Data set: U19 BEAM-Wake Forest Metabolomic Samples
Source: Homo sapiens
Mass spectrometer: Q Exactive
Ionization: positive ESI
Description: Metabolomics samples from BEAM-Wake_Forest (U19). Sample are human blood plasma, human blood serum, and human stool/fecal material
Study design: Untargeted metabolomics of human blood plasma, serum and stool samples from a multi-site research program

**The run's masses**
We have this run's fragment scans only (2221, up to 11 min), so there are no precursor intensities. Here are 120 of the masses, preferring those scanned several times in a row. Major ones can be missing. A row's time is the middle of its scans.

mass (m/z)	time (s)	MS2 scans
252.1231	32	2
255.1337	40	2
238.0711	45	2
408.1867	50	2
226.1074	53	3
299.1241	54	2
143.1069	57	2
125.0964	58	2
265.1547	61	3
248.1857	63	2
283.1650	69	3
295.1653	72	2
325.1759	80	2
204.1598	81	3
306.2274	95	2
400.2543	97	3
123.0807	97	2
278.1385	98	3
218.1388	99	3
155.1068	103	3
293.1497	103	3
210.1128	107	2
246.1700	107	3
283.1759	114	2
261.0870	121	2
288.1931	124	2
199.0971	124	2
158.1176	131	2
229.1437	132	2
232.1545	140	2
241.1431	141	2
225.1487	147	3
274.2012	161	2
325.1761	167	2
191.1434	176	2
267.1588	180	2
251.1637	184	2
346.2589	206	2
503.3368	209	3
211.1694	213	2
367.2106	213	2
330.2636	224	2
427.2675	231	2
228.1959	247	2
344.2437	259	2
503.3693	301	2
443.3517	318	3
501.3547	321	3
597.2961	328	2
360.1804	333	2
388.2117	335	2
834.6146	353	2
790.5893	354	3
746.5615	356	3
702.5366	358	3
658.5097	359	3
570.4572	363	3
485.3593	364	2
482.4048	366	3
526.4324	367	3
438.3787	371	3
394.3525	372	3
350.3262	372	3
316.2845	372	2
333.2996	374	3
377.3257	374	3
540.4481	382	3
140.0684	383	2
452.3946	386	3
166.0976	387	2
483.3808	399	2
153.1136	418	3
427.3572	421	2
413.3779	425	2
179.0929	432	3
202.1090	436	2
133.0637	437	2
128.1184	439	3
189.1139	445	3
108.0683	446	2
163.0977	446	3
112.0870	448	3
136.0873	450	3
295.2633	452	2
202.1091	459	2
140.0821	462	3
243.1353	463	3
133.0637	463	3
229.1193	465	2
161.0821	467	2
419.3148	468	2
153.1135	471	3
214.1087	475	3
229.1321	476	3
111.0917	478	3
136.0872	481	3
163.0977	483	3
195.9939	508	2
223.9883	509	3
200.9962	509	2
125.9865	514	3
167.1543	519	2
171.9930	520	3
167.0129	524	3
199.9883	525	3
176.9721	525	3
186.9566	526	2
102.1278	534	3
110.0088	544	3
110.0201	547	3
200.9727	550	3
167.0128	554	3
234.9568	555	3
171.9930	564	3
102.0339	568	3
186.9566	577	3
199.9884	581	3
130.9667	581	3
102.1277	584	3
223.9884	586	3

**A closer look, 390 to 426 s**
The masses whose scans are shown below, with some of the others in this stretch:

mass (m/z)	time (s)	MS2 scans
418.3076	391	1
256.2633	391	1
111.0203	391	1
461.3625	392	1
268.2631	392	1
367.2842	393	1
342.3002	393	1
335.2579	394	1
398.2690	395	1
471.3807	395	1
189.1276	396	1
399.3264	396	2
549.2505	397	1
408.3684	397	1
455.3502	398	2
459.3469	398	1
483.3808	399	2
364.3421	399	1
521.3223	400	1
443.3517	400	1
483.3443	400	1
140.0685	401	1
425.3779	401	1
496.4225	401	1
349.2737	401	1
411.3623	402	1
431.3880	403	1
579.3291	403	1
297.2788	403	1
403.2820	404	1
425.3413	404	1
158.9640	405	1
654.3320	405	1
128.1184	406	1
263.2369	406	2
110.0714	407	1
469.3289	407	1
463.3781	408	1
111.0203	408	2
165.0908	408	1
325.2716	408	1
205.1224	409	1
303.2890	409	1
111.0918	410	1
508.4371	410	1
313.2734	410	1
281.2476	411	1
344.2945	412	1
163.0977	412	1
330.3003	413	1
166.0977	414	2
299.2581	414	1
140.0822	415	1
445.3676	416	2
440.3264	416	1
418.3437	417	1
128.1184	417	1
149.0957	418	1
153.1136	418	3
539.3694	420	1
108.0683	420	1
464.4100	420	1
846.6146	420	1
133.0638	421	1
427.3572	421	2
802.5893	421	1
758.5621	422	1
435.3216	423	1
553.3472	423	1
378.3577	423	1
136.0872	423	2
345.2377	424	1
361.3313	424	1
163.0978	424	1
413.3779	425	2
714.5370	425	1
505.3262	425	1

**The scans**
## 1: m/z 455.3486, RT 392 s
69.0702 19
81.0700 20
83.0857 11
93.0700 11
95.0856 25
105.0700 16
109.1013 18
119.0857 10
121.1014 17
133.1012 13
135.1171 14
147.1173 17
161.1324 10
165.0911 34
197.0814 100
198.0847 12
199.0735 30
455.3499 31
Tentative composition C25H47N2O5+. This ion alone may not settle the call. Confidence 0.73.
Assigned peaks: 455.3499 C25H47N2O5+ (precursor); 197.0814 C10H13O4+; 165.0911 C10H13O2+; 161.1324 C12H17+; 147.1173 C11H15+; 135.1171 C10H15+; 133.1012 C10H13+; 121.1014 C9H13+; 119.0857 C9H11+; 109.1013 C8H13+; 105.0700 C8H9+; 95.0856 C7H11+; 93.0700 C7H9+; 83.0857 C6H11+; 81.0700 C6H9+; 69.0702 C5H9+

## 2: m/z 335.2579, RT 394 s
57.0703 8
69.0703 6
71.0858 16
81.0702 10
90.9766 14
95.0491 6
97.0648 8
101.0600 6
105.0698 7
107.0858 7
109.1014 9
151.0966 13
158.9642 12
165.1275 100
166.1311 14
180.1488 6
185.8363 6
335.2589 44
Tentative composition C21H35O3+. Confidence 0.86.
Assigned peaks: 335.2589 C21H35O3+ (precursor); 165.1275 C11H17O+ loss of C10H18O2; 109.1014 C8H13+; 107.0858 C8H11+; 105.0698 C8H9+; 101.0600 C5H9O2+; 97.0648 C6H9O+; 95.0491 C6H7O+; 81.0702 C6H9+; 71.0858 C5H11+; 69.0703 C5H9+; 57.0703 C4H9+

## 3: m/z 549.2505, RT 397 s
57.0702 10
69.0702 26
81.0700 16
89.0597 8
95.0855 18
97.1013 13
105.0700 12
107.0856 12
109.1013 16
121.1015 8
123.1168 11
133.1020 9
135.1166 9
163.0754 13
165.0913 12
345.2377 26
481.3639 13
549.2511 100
Ranked ion formulas (unconfirmed): C20H41N2O15+, score 0.73. Assuming C20H41N2O15+: peaks explained: 345.2377 C17H33N2O5+, 165.0913 C10H13O2+, 163.0754 C10H11O2+, 135.1166 C10H15+, 133.1020 C10H13+, 123.1168 C9H15+, 121.1015 C9H13+, 109.1013 C8H13+, 107.0856 C8H11+, 105.0700 C8H9+, 97.1013 C7H13+, 95.0855 C7H11+, 89.0597 C4H9O2+, 81.0700 C6H9+, 69.0702 C5H9+, 57.0702 C4H9+. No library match.

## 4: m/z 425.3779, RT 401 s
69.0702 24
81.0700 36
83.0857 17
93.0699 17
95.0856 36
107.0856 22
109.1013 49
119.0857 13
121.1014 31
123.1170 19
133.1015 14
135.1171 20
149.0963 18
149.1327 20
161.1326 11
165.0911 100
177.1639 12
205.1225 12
Ion formula C30H49O+; adduct and structure open. Confidence 1.00.
Assigned peaks: 177.1639 C13H21+; 161.1326 C12H17+; 149.1327 C11H17+; 149.0963 C10H13O+; 135.1171 C10H15+; 133.1015 C10H13+; 123.1170 C9H15+; 121.1014 C9H13+; 119.0857 C9H11+; 109.1013 C8H13+; 107.0856 C8H11+; 95.0856 C7H11+; 93.0699 C7H9+; 83.0857 C6H11+; 81.0700 C6H9+; 69.0702 C5H9+

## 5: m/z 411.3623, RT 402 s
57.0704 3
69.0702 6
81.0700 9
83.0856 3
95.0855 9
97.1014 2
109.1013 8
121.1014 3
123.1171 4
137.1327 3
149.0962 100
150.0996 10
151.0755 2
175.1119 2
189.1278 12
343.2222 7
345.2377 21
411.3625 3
Likely formula C29H46O ([M+H]+, ion C29H47O+). Confidence 0.75. Class: Prenol lipids.
Candidates for C29H46O [M+H]+, with the chance of each: 27% CC(C)=CCCC(C)CCCC(C)=CCCC1(C)CCc2cc(C)c(C)c(C)c2O1; 13% CC(C)=CCCC(C)=CCCC(C)CCCC1(C)CCc2c(C)cc(C)c(C)c2O1 (in silico); 60% other
Assigned peaks: 411.3625 C29H47O+ (precursor); 189.1278 C13H17O+; 149.0962 C10H13O+; 109.1013 C8H13+; 95.0855 C7H11+; 81.0700 C6H9+; 69.0702 C5H9+

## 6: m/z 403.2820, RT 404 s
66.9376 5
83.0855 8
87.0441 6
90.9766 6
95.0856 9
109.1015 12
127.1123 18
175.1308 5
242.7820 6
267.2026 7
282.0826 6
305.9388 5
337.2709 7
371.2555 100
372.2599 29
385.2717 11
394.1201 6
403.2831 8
Tentative composition C23H40NaO4+. Confidence 0.61. Class: Prenol lipids.
Assigned peaks: 403.2831 C23H40NaO4+ (precursor); 385.2717 C23H38NaO3+ loss of H2O; 371.2555 C22H36NaO3+ loss of CH4O; 337.2709 C19H38NaO3+ loss of C4H2O; 127.1123 C8H15O+; 109.1015 C8H13+; 95.0856 C7H11+; 87.0441 C4H7O2+; 83.0855 C6H11+

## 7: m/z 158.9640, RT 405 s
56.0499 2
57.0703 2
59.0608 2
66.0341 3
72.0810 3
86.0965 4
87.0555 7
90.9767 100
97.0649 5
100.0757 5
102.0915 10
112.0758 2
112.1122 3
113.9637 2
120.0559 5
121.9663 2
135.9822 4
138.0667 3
Reads as salt cluster ion. This scan alone may not settle the call. Confidence 0.78.

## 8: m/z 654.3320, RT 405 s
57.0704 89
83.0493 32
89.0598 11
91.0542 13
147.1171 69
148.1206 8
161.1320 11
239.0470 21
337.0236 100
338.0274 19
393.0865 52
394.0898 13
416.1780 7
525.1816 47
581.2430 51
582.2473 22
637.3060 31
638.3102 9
Likely formula C33H50O8P2 ([M+NH4]+, ion C33H54NO8P2+). Confidence 0.76.
Candidates for C33H50O8P2 [M+NH4]+, with the chance of each: 39% CC(C)(C)c1ccc(OP2(=O)OCC3(CO2)COP(=O)(Oc2ccc(C(C)(C)C)cc2C(C)(C)C)OC3)c(C(C)(C)C)c1; 61% other
Assigned peaks: 637.3060 C33H51O8P2+ loss of NH3; 581.2430 C29H43O8P2+ loss of C4H11N; 525.1816 C25H35O8P2+ loss of C8H19N; 393.0865 C15H23O8P2+; 337.0236 C11H15O8P2+; 239.0470 C11H12O4P+; 161.1320 C12H17+; 147.1171 C11H15+; 91.0542 C7H7+; 83.0493 C5H7O+; 57.0704 C4H9+

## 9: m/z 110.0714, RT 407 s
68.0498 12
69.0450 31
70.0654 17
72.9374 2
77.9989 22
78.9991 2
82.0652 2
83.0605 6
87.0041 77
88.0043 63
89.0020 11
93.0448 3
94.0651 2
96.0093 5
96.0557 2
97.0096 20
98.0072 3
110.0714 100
Ion formula C5H8N3+; adduct and structure open. This scan alone may not settle the call. Much of the strong signal is not assigned to this ion.

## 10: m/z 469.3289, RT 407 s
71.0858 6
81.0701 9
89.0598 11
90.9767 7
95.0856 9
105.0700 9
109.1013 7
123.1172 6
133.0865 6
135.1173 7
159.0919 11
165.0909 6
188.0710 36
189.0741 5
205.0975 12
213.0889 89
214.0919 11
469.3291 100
Tentative composition C28H46NaO4+. The call may need more than this one scan. Confidence 0.63.
Assigned peaks: 469.3291 C28H46NaO4+ (precursor); 213.0889 C12H14NaO2+; 165.0909 C10H13O2+; 135.1173 C10H15+; 123.1172 C9H15+; 109.1013 C8H13+; 105.0700 C8H9+; 95.0856 C7H11+; 81.0701 C6H9+; 71.0858 C5H11+

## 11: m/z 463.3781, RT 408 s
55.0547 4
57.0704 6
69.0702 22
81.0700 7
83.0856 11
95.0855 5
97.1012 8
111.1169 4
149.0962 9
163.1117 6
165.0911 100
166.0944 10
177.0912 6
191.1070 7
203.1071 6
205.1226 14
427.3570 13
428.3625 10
Tentatively Cc1c(C)c2c(c(C)c1O)CCC(C)(CCCC(C)CCCC(C)(O)CCCC(C)(C)O)O2 or a related isomer (C29H50O4, [M+H]+). Confidence 0.51. Class: Prenol lipids.
Candidates for C29H50O4 [M+H]+, with the chance of each: 15% Cc1c(C)c2c(c(C)c1O)CCC(C)(CCCC(C)CCCC(C)(O)CCCC(C)(C)O)O2; 5% Cc1c(C)c2c(c(C)c1O)CCC(C)(CCCC(C)CC(O)CC(C)CCCC(C)(C)O)O2; 80% other
Assigned peaks: 427.3570 C29H47O2+ loss of 2 H2O; 205.1226 C13H17O2+; 203.1071 C13H15O2+; 191.1070 C12H15O2+; 177.0912 C11H13O2+; 165.0911 C10H13O2+; 163.1117 C11H15O+; 149.0962 C10H13O+; 111.1169 C8H15+; 97.1012 C7H13+; 95.0855 C7H11+; 83.0856 C6H11+; 81.0700 C6H9+; 69.0702 C5H9+; 57.0704 C4H9+; 55.0547 C4H7+

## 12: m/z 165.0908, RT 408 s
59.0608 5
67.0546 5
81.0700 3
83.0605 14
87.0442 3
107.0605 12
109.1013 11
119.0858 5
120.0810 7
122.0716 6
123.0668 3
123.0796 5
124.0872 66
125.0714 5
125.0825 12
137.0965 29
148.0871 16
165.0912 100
Neutral losses: CO to 137.0965. Small ions: 148.0871 C8H10N3+, 137.0965 C9H13O+, 125.0714 C6H9N2O+, 124.0872 C6H10N3+, 122.0716 C6H8N3+, 120.0810 C8H10N+, 119.0858 C9H11+, 109.1013 C8H13+, 107.0605 C6H7N2+, 67.0546 C5H7+, 59.0608 C2H7N2+. No formula scored well. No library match.

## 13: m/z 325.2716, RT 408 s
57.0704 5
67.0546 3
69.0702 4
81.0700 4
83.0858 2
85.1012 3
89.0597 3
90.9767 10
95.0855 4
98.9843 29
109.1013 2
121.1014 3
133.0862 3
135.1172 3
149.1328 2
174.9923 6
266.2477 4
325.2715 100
Tentative composition C18H38NaO3+.

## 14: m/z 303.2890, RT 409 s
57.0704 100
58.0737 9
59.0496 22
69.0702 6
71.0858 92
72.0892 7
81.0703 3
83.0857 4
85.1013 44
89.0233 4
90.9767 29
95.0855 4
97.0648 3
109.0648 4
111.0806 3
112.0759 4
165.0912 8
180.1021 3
Tentatively 1-(1-dodecoxypropan-2-yloxy)propan-2-ol, CCCCCCCCCCCCOCC(C)OCC(C)O or a related isomer (C18H38O3, [M+H]+). Confidence 0.52. Class: Organooxygen compounds.
Assigned peaks: 95.0855 C7H11+; 85.1013 C6H13+; 71.0858 C5H11+; 69.0702 C5H9+; 59.0496 C3H7O+; 57.0704 C4H9+

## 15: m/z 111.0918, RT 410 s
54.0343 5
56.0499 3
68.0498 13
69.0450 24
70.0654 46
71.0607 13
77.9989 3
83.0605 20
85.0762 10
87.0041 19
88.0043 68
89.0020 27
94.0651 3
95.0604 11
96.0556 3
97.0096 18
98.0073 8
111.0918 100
Ion formula C6H11N2+; adduct and structure open.

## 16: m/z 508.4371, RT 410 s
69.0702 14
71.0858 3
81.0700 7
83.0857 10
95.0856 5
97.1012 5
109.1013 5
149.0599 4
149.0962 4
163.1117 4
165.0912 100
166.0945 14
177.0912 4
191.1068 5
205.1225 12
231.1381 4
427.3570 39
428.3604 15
Likely formula C31H54O4 ([M+NH4]+, ion C31H58NO4+). Confidence 0.84. Class: Prenol lipids.
Assigned peaks: 427.3570 C29H47O2+; 205.1225 C13H17O2+; 191.1068 C12H15O2+; 177.0912 C11H13O2+; 165.0912 C10H13O2+; 149.0962 C10H13O+; 109.1013 C8H13+; 97.1012 C7H13+; 95.0856 C7H11+; 83.0857 C6H11+; 81.0700 C6H9+; 69.0702 C5H9+

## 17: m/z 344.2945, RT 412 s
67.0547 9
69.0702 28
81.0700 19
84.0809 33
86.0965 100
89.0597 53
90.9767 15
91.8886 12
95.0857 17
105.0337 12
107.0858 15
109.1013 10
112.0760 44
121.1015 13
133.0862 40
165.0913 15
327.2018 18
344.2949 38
Tentatively the lipid FA 18:4 amide of piperidine (C23H37NO, [M+H]+). This scan alone may not settle the call. Confidence 0.69.
Assigned peaks: 344.2949 C23H38NO+ (precursor); 121.1015 C9H13+; 112.0760 C6H10NO+; 109.1013 C8H13+; 107.0858 C8H11+; 105.0337 C7H5O+; 95.0857 C7H11+; 86.0965 C5H12N+; 84.0809 C5H10N+; 81.0700 C6H9+; 69.0702 C5H9+; 67.0547 C5H7+

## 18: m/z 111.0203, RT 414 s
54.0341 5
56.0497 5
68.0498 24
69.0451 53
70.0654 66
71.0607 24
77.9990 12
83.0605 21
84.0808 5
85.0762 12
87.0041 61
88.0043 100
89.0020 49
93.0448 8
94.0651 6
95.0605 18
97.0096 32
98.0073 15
No formula scored well. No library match.

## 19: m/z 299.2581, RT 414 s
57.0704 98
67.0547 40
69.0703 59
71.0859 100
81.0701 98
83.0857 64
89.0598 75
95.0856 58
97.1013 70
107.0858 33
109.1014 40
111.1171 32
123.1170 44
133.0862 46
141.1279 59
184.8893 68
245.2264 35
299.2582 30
Likely formula C18H34O3 ([M+H]+, ion C18H35O3+). Confidence 0.79.
Candidates for C18H34O3 [M+H]+, with the chance of each: 6% FA 18:1+1O, CCCCCCCCC1OC1CCCCCCCC(=O)O; 4% 10-Oxooctadecanoic acid, CCCCCCCCC(=O)CCCCCCCCC(=O)O; 90% other
Assigned peaks: 299.2582 C18H35O3+ (precursor); 245.2264 C18H29+ loss of 3 H2O; 141.1279 C9H17O+ loss of C9H18O2; 123.1170 C9H15+ loss of C9H20O3; 111.1171 C8H15+ loss of C10H20O3; 109.1014 C8H13+ loss of C10H22O3; 107.0858 C8H11+; 97.1013 C7H13+; 95.0856 C7H11+; 83.0857 C6H11+; 81.0701 C6H9+; 71.0859 C5H11+; 69.0703 C5H9+; 67.0547 C5H7+; 57.0704 C4H9+

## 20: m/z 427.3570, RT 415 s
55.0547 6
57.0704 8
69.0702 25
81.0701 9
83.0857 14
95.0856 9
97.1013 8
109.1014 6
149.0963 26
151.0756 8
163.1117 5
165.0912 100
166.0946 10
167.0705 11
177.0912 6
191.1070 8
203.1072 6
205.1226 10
Likely formula C29H46O2 ([M+H]+, ion C29H47O2+). Confidence 0.83. Class: Prenol lipids.
Candidates for C29H46O2 [M+H]+, with the chance of each: 49% CC(C)=CCCC(C)=CCCC(C)CCCC1(C)CCc2c(C)c(O)c(C)c(C)c2O1; 51% other
Assigned peaks: 205.1226 C13H17O2+; 203.1072 C13H15O2+; 191.1070 C12H15O2+; 177.0912 C11H13O2+; 165.0912 C10H13O2+; 163.1117 C11H15O+; 151.0756 C9H11O2+; 149.0963 C10H13O+; 109.1014 C8H13+; 97.1013 C7H13+; 95.0856 C7H11+; 83.0857 C6H11+; 81.0701 C6H9+; 69.0702 C5H9+; 57.0704 C4H9+; 55.0547 C4H7+

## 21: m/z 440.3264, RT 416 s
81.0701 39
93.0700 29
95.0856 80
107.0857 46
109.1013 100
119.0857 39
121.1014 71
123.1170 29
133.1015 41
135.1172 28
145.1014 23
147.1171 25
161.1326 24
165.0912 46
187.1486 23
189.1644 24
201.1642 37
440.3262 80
Small ions: 161.1326 C12H17+, 147.1171 C11H15+, 145.1014 C11H13+, 135.1172 C10H15+, 133.1015 C10H13+, 123.1170 C9H15+, 121.1014 C9H13+, 119.0857 C9H11+, 109.1013 C8H13+, 107.0857 C8H11+, 95.0856 C7H11+, 93.0700 C7H9+, 81.0701 C6H9+. Ranked ion formulas (unconfirmed): C27H42N3O2+, score 0.29. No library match. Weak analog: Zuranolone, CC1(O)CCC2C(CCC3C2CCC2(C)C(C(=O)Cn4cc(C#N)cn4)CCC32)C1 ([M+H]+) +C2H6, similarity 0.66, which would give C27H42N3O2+.

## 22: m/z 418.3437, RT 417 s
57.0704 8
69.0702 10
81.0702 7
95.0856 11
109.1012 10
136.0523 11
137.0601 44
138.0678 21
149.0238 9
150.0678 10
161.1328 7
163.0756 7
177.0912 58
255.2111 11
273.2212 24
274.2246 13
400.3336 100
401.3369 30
Neutral losses: H2O to 400.3336. Small ions: 161.1328 C12H17+, 137.0601 C8H9O2+, 109.1012 C8H13+, 95.0856 C7H11+, 81.0702 C6H9+, 69.0702 C5H9+, 57.0704 C4H9+. Ranked ion formulas (unconfirmed): C25H44N3O2+, score 0.23. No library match.

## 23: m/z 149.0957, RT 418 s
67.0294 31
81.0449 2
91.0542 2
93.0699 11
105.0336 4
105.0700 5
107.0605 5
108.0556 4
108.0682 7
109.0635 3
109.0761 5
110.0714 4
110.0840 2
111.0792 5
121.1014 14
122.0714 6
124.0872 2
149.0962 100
Ion formula C10H13O+; adduct and structure open. Possibly formed in the source.

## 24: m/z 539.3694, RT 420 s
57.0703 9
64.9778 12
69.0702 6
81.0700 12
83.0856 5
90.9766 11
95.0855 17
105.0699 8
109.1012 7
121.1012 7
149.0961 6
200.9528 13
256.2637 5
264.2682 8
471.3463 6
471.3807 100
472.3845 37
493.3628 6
Tentative composition C32H52NaO5+. This ion alone may not settle the call. Confidence 0.68.
Assigned peaks: 149.0961 C10H13O+; 121.1012 C9H13+; 109.1012 C8H13+; 105.0699 C8H9+; 95.0855 C7H11+; 83.0856 C6H11+; 81.0700 C6H9+; 69.0702 C5H9+; 57.0703 C4H9+

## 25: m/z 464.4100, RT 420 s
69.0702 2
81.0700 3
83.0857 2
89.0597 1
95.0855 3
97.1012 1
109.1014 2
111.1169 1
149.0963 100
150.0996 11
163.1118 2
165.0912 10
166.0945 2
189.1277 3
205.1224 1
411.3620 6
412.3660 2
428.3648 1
Tentatively Cc1c(C)c2c(c(C)c1O)CCC(C)(CCCC(C)CCCC(C)CCCC(C)(C)O)O2 or a related isomer (C29H50O3, [M+NH4]+). Confidence 0.50. Class: Prenol lipids.
Candidates for C29H50O3 [M+NH4]+, with the chance of each: 10% Cc1c(C)c2c(c(C)c1O)CCC(C)(CCCC(C)CCCC(C)CCCC(C)(C)O)O2; 7% 13-hydroxy-alpha-tocopherol, Cc1c(C)c2c(c(C)c1O)CCC(C)(CCCC(C)CCCC(C)CCCC(C)CO)O2; 4% Cc1c(C)c2c(c(C)c1O)CCC(C)(CCCC(C)CCCC(C)CCC(O)C(C)C)O2; 79% other
Assigned peaks: 411.3620 C29H47O+ loss of 2 H2O + NH3; 165.0912 C10H13O2+; 149.0963 C10H13O+

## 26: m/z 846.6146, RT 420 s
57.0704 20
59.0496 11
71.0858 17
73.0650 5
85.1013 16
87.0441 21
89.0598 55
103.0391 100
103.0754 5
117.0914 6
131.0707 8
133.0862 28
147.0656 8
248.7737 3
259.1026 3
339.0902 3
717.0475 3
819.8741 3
Likely formula C42H84O15 ([M+NH4]+, ion C42H88NO15+). Confidence 0.87.
Candidates for C42H84O15 [M+NH4]+, with the chance of each: 44% CCCCCCCCCCCCCCCCOCCOCCOCCOCCOCCOCCOCCOCCOCCOCCOCCOCCOCC(=O)O; 56% other
Assigned peaks: 147.0656 C6H11O4+; 133.0862 C6H13O3+; 131.0707 C6H11O3+; 117.0914 C6H13O2+; 103.0754 C5H11O2+; 103.0391 C4H7O3+; 89.0598 C4H9O2+; 87.0441 C4H7O2+; 85.1013 C6H13+; 73.0650 C4H9O+; 71.0858 C5H11+; 59.0496 C3H7O+; 57.0704 C4H9+

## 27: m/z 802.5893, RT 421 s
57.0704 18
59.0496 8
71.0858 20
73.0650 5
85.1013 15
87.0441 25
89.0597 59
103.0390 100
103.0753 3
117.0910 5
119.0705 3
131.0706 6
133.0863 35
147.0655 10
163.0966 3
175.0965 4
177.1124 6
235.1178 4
Tentatively CCCCCCCCCCCCCCCCOCCOCCOCCOCCOCCOCCOCCOCCOCCOCCOCCOCC(=O)O or a related isomer (C40H80O14, [M+NH4]+). Confidence 0.57.
Assigned peaks: 235.1178 C10H19O6+; 177.1124 C8H17O4+; 147.0655 C6H11O4+; 133.0863 C6H13O3+; 131.0706 C6H11O3+; 117.0910 C6H13O2+; 103.0390 C4H7O3+; 89.0597 C4H9O2+; 87.0441 C4H7O2+; 85.1013 C6H13+; 73.0650 C4H9O+; 71.0858 C5H11+; 59.0496 C3H7O+; 57.0704 C4H9+

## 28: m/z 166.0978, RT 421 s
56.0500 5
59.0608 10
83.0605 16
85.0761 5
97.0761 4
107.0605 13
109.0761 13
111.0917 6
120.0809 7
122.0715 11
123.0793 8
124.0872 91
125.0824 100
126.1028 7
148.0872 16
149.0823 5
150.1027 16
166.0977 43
Likely formula C8H11N3O ([M+H]+, ion C8H12N3O+). Confidence 0.86.
Candidates for C8H11N3O [M+H]+, with the chance of each: 9% N-(2,5-dimethylpyrimidin-4-yl)acetamide, CC(=O)Nc1nc(C)ncc1C (in silico); 4% CC(=O)Nc1cnc(C)nc1C (in silico); 4% CC(=O)Nc1nc(C)cnc1C (in silico); 83% other
Assigned peaks: 166.0977 C8H12N3O+ (precursor); 148.0872 C8H10N3+ loss of H2O; 124.0872 C6H10N3+ loss of C2H2O; 122.0715 C6H8N3+ loss of C2H4O; 111.0917 C6H11N2+ loss of C2HNO; 109.0761 C6H9N2+ loss of C2H3NO; 107.0605 C6H7N2+ loss of C2H5NO; 97.0761 C5H9N2+ loss of C3H3NO; 85.0761 C4H9N2+ loss of C4H3NO; 83.0605 C4H7N2+ loss of C4H5NO; 59.0608 C2H7N2+ loss of C6H5NO; 56.0500 C3H6N+ loss of C5H6N2O

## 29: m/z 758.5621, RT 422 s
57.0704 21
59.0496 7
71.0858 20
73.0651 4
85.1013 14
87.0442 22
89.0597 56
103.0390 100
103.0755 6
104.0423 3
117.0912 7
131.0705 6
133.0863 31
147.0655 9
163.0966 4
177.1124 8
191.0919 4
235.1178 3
Tentatively CCCCCCCCCCCCCCCCOCCOCCOCCOCCOCCOCCOCCOCCOCCOCCOCC(=O)O or a related isomer (C38H76O13, [M+NH4]+). Confidence 0.62.
Assigned peaks: 177.1124 C8H17O4+; 147.0655 C6H11O4+; 133.0863 C6H13O3+; 131.0705 C6H11O3+; 117.0912 C6H13O2+; 103.0755 C5H11O2+; 103.0390 C4H7O3+; 89.0597 C4H9O2+; 87.0442 C4H7O2+; 85.1013 C6H13+; 73.0651 C4H9O+; 71.0858 C5H11+; 59.0496 C3H7O+; 57.0704 C4H9+

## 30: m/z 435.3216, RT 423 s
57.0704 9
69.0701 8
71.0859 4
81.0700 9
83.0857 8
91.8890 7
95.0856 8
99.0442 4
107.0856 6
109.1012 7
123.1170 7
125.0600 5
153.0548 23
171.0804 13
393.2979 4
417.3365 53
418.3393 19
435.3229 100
Small ions: 153.0548 C8H9O3+, 125.0600 C7H9O2+, 123.1170 C9H15+, 109.1012 C8H13+, 107.0856 C8H11+, 99.0442 C5H7O2+, 95.0856 C7H11+, 83.0857 C6H11+, 81.0700 C6H9+, 71.0859 C5H11+, 69.0701 C5H9+, 57.0704 C4H9+. No formula scored well. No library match.

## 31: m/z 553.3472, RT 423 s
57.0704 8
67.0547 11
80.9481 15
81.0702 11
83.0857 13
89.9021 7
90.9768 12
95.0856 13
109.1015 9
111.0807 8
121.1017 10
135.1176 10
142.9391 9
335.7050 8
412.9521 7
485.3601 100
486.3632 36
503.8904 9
Small ions: 135.1176 C10H15+, 121.1017 C9H13+, 111.0807 C7H11O+, 109.1015 C8H13+, 95.0856 C7H11+, 83.0857 C6H11+, 81.0702 C6H9+, 67.0547 C5H7+, 57.0704 C4H9+. No formula scored well. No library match.

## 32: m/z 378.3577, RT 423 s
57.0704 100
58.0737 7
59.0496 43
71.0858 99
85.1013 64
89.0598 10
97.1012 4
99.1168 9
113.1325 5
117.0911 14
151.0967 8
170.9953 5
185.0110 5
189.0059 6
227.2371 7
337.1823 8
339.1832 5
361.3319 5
Tentatively 1-[1-(1-dodecoxypropan-2-yloxy)propan-2-yloxy]propan-2-ol, CCCCCCCCCCCCOCC(C)OCC(C)OCC(C)O or a related isomer (C21H44O4, [M+NH4]+). Confidence 0.68. Class: Organooxygen compounds.
Assigned peaks: 361.3319 C21H45O4+ loss of NH3; 151.0967 C6H15O4+; 117.0911 C6H13O2+; 113.1325 C8H17+; 99.1168 C7H15+; 97.1012 C7H13+; 85.1013 C6H13+; 71.0858 C5H11+; 59.0496 C3H7O+; 57.0704 C4H9+

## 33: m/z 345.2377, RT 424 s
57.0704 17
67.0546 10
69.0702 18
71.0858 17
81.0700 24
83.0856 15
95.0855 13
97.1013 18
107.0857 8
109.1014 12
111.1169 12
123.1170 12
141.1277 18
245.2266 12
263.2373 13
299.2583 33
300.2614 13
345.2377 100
Small ions: 141.1277 C9H17O+, 123.1170 C9H15+, 111.1169 C8H15+, 109.1014 C8H13+, 107.0857 C8H11+, 97.1013 C7H13+, 95.0855 C7H11+, 83.0856 C6H11+, 81.0700 C6H9+, 71.0858 C5H11+, 69.0702 C5H9+, 67.0546 C5H7+, 57.0704 C4H9+. No formula scored well. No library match.

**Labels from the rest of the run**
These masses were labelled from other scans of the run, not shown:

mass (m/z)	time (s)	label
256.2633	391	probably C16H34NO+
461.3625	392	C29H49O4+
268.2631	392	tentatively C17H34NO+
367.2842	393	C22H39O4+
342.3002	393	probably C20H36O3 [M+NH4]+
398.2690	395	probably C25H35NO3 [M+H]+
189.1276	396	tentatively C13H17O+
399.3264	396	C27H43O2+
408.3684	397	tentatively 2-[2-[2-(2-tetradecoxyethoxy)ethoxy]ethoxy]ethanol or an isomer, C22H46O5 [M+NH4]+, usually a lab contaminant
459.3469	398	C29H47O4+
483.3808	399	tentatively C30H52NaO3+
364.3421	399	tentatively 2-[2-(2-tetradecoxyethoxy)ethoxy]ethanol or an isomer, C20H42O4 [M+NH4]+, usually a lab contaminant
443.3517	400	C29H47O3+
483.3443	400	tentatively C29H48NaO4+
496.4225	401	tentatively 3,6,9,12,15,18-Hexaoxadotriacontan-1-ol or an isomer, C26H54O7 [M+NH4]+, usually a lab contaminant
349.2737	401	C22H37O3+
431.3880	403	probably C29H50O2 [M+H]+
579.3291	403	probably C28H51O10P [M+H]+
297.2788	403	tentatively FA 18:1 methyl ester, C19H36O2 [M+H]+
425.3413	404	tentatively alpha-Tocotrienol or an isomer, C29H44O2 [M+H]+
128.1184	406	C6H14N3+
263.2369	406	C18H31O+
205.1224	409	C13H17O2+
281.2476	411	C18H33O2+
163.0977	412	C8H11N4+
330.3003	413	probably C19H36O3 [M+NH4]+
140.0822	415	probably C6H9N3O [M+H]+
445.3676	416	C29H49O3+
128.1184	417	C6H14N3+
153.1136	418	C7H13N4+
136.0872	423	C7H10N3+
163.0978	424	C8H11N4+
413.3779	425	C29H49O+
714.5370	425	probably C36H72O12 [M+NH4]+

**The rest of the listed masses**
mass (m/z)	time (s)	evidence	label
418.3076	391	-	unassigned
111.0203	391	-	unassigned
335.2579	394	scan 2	tentatively C21H35O3+
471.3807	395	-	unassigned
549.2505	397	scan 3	unassigned
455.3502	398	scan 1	tentatively C25H47N2O5+
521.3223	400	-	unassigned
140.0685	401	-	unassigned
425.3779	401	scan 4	C30H49O+
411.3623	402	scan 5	probably C29H46O [M+H]+
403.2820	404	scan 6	tentatively C23H40NaO4+
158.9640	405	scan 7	probably a salt cluster ion
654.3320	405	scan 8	probably C33H50O8P2 [M+NH4]+
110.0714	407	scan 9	probably C5H8N3+ (the spectrum may be mixed)
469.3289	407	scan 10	tentatively C28H46NaO4+
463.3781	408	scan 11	tentatively Cc1c(C)c2c(c(C)c1O)CCC(C)(CCCC(C)CCCC(C)(O)CCCC(C)(C)O)O2 or an isomer, C29H50O4 [M+H]+
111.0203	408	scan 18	unassigned
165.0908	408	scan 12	unassigned
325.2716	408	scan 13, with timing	probably [M+Na]+ of the molecule that gives 303.2890 (tentatively 1-(1-dodecoxypropan-2-yloxy)propan-2-ol or an isomer), usually a lab contaminant
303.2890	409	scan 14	tentatively 1-(1-dodecoxypropan-2-yloxy)propan-2-ol or an isomer, C18H38O3 [M+H]+, usually a lab contaminant
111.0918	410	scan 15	probably C6H11N2+
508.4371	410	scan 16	probably C31H54O4 [M+NH4]+
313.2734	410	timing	probably [M+H]+ of the molecule that gives 330.3003 (C19H36O3)
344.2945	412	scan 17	tentatively FA 18:4 amide of piperidine, C23H37NO [M+H]+
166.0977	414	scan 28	probably C8H11N3O [M+H]+
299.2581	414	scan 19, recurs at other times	probably C18H34O3 [M+H]+ (perhaps background, or a peak's tail)
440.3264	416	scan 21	unassigned
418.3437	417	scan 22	unassigned
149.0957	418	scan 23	probably C10H13O+
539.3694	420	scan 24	tentatively C32H52NaO5+
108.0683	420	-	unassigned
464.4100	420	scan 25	tentatively Cc1c(C)c2c(c(C)c1O)CCC(C)(CCCC(C)CCCC(C)CCCC(C)(C)O)O2 or an isomer, C29H50O3 [M+NH4]+
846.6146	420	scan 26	probably C42H84O15 [M+NH4]+
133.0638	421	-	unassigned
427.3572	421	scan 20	probably C29H46O2 [M+H]+
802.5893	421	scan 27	tentatively CCCCCCCCCCCCCCCCOCCOCCOCCOCCOCCOCCOCCOCCOCCOCCOCCOCC(=O)O or an isomer, C40H80O14 [M+NH4]+, usually a lab contaminant
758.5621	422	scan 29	tentatively CCCCCCCCCCCCCCCCOCCOCCOCCOCCOCCOCCOCCOCCOCCOCCOCC(=O)O or an isomer, C38H76O13 [M+NH4]+, usually a lab contaminant
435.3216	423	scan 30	unassigned
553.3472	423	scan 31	unassigned
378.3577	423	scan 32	tentatively 1-[1-(1-dodecoxypropan-2-yloxy)propan-2-yloxy]propan-2-ol or an isomer, C21H44O4 [M+NH4]+, usually a lab contaminant
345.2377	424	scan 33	unassigned
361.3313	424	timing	probably [M+H]+ of the molecule that gives 378.3577 (C21H44O4), usually a lab contaminant
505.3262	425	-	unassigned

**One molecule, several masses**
- At 409 s, 2 masses probably come from one molecule, tentatively 1-(1-dodecoxypropan-2-yloxy)propan-2-ol or an isomer (C18H38O3), usually a lab contaminant: 303.2890 [M+H]+ and 325.2716 [M+Na]+.
- At 413 s, 2 masses probably come from one molecule, C19H36O3: 330.3003 [M+NH4]+ and 313.2734 [M+H]+.
- At 423 s, 2 masses probably come from one molecule, tentatively 1-[1-(1-dodecoxypropan-2-yloxy)propan-2-yloxy]propan-2-ol or an isomer (C21H44O4), usually a lab contaminant: 378.3577 [M+NH4]+ and 361.3313 [M+H]+.